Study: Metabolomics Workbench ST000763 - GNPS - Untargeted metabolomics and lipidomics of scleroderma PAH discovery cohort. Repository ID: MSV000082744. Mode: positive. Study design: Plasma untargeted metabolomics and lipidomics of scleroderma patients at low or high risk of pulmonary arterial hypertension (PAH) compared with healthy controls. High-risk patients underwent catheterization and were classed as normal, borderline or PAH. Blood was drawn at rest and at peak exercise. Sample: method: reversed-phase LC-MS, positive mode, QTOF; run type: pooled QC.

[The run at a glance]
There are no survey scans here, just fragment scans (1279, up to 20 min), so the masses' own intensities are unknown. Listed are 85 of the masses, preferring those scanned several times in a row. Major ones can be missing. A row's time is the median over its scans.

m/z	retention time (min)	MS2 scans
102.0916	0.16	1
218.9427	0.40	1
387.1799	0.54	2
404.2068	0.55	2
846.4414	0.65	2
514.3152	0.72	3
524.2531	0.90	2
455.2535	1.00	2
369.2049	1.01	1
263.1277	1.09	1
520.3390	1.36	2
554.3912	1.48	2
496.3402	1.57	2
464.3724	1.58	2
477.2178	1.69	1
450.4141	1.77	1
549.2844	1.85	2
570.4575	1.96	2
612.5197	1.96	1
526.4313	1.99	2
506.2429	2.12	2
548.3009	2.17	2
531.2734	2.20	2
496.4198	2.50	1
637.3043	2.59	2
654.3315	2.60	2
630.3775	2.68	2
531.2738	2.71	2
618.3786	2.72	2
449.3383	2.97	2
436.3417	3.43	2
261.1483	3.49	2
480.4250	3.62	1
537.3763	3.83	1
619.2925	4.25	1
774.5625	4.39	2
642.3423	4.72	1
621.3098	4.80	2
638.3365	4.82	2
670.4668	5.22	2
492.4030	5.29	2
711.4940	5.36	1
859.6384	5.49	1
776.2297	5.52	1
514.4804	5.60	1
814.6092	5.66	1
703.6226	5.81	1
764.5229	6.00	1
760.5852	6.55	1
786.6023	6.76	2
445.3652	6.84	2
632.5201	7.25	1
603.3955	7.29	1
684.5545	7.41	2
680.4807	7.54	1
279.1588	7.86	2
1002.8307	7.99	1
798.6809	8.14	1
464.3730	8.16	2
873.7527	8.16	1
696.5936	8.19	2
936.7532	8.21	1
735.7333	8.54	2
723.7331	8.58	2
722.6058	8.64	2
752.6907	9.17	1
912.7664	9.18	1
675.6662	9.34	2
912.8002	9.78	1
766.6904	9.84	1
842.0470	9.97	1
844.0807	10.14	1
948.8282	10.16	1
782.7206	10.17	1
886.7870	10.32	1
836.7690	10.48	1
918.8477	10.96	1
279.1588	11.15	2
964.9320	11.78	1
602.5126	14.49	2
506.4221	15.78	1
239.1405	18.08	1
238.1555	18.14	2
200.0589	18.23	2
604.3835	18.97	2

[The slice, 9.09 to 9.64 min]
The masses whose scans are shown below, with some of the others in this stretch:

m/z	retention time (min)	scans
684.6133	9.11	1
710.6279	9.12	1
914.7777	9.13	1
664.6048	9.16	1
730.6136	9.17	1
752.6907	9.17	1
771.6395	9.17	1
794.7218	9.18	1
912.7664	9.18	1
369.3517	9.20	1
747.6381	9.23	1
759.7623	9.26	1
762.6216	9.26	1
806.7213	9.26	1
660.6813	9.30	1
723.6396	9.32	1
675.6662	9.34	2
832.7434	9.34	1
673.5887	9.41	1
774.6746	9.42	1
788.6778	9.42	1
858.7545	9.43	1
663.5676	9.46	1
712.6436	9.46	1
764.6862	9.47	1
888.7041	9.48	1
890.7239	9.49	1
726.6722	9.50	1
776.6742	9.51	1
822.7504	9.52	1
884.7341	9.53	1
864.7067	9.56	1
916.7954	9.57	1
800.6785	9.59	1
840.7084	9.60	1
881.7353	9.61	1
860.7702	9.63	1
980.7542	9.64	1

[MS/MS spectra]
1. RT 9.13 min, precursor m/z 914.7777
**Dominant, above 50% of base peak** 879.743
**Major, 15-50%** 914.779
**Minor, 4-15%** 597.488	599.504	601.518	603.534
Tentative composition C57H104NO7+.
Peak assignments: 597.488 C39H65O4+; 599.504 C39H67O4+; 601.518 C39H69O4+; 603.534 C39H71O4+; 879.743 C57H99O6+; 914.779 precursor

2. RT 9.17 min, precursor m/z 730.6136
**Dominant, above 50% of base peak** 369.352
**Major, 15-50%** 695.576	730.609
Probably CE 22:6;O, C49H76O3, as [M+NH4]+.
Peak assignments: 369.352 C27H45+; 695.576 C49H75O2+; 730.609 precursor

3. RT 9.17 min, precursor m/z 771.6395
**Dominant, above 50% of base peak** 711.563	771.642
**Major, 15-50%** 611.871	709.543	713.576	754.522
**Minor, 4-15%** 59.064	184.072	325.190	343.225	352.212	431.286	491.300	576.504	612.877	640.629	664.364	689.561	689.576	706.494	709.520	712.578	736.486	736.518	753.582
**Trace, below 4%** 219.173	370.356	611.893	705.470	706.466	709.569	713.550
The ion is C51H83N2O3+. This ion alone may not settle the call.

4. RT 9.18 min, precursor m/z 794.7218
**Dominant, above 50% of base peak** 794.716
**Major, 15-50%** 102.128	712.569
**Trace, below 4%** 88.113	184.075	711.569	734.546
Small ions: 102.128 C6H16N+, 88.113 C5H14N+. Formula: undetermined. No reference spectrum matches.

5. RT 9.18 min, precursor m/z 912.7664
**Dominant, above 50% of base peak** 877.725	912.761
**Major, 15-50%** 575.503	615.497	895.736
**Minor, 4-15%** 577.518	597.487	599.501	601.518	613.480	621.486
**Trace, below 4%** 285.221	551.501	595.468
Formula: undetermined. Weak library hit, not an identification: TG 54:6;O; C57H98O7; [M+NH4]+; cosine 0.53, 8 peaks.

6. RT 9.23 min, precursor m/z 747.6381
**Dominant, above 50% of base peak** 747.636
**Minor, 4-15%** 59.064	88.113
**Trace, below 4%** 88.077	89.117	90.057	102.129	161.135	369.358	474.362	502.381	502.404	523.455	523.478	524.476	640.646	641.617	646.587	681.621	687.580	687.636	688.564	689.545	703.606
Losses from the precursor: C3H9N to 688.564. Small ions: 102.129 C6H16N+, 88.113 C5H14N+. Formula: undetermined. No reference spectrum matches.

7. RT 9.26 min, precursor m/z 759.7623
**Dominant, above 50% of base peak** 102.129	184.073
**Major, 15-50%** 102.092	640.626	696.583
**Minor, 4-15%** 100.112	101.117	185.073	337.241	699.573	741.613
Small ions: 102.129 C6H16N+, 102.092 C5H12NO+, 100.112 C6H14N+. Formula: undetermined. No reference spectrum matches.

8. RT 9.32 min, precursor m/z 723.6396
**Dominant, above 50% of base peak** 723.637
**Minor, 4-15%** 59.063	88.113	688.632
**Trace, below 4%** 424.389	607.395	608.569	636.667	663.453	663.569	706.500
Tentative composition C47H83N2O3+. This ion alone may not settle the call.
Peak assignments: 88.113 C5H14N+; 608.569 C41H72N2O+•; 663.569 C45H75O3+; 688.632 C47H80N2O+•; 723.637 precursor

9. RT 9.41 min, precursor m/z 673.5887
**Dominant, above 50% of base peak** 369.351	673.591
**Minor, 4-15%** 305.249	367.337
Candidate ion formulas, none certain: C42H77N2O4+ 0.19. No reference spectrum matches.

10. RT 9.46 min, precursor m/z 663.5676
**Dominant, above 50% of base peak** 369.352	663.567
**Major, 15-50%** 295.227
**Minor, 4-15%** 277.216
Candidate ion formulas, none certain: C40H75N2O5+ 0.38. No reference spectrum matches.

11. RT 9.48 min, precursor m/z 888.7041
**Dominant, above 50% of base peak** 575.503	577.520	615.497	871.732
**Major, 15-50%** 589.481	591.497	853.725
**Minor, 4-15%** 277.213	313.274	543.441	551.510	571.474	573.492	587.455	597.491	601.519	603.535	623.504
The ion is C57H94NO6+. Likely class: Glycerolipids.
Peak assignments: 313.274 C19H37O3+; 543.441 C35H59O4+; 571.474 C37H63O4+; 575.503 C37H67O4+; 577.520 C37H69O4+; 591.497 C37H67O5+; 597.491 C39H65O4+; 601.519 C39H69O4+; 603.535 C39H71O4+; 615.497 C39H67O5+; 623.504 C41H67O4+

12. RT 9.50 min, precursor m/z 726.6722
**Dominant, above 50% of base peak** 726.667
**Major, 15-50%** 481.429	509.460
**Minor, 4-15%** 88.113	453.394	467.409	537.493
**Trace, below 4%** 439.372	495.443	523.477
Small ions: 88.113 C5H14N+. Candidate ion formulas, none certain: C43H88N3O5+ 0.09. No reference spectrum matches.

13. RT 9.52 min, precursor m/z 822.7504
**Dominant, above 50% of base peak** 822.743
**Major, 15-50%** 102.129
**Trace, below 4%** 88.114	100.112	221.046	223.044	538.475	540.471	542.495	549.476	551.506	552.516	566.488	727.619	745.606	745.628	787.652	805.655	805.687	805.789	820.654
Small ions: 102.129 C6H16N+, 100.112 C6H14N+. Formula: undetermined. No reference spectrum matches.

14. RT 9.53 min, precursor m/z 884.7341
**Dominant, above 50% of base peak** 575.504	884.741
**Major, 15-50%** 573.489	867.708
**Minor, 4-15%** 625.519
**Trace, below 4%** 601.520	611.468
Tentative composition C55H98NO7+.
Peak assignments: 573.489 C37H65O4+; 575.504 C37H67O4+; 601.520 C39H69O4+; 611.468 C39H63O5+; 625.519 C41H69O4+; 867.708 C55H95O7+; 884.741 precursor

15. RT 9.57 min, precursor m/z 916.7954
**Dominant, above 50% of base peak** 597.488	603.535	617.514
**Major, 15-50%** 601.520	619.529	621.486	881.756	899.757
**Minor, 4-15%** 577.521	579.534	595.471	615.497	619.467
C57H106NO7+; most likely C57H102O7 as [M+NH4]+. No structure assigned. Likely class: Glycerolipids.
Peak assignments: 577.521 C37H69O4+; 579.534 C37H71O4+; 601.520 C39H69O4+; 603.535 C39H71O4+; 615.497 C39H67O5+; 617.514 C39H69O5+; 619.529 C39H71O5+

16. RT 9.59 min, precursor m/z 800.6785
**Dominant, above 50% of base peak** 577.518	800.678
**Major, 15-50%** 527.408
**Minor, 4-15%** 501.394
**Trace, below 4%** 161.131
Tentative composition C50H90NO6+.
Peak assignments: 501.394 C32H53O4+; 577.518 C37H69O4+; 800.678 precursor

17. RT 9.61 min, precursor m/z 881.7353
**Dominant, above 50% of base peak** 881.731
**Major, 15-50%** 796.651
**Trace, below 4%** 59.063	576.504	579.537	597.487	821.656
Tentative composition C55H97N2O6+. This ion alone may not settle the call.

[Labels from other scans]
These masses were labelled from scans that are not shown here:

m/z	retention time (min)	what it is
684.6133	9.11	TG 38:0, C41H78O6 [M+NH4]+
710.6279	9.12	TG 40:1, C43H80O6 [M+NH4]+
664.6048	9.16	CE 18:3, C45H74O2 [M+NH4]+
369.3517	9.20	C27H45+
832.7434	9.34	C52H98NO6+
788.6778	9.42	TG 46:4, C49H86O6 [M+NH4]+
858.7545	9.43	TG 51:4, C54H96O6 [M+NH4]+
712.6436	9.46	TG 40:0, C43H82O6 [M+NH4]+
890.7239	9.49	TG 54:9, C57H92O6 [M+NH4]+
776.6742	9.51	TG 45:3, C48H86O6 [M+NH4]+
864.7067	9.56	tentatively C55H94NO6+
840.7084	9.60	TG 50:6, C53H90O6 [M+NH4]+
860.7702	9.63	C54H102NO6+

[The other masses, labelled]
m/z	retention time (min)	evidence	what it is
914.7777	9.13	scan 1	tentatively C57H104NO7+
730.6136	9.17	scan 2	likely CE 22:6;O, C49H76O3 [M+NH4]+
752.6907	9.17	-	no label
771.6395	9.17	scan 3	probably C51H83N2O3+
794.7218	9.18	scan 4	no label
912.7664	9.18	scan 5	no label
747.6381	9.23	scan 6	no label
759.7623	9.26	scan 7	no label
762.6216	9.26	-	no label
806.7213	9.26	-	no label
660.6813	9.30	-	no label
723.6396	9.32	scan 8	tentatively C47H83N2O3+
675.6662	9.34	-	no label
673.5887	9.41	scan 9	no label
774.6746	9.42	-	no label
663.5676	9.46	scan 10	no label
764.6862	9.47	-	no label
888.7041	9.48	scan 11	C57H94NO6+
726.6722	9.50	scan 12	no label
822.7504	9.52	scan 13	no label
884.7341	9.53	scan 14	tentatively C55H98NO7+
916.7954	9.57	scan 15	probably C57H102O7 [M+NH4]+
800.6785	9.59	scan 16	tentatively C50H90NO6+
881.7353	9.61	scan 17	tentatively C55H97N2O6+
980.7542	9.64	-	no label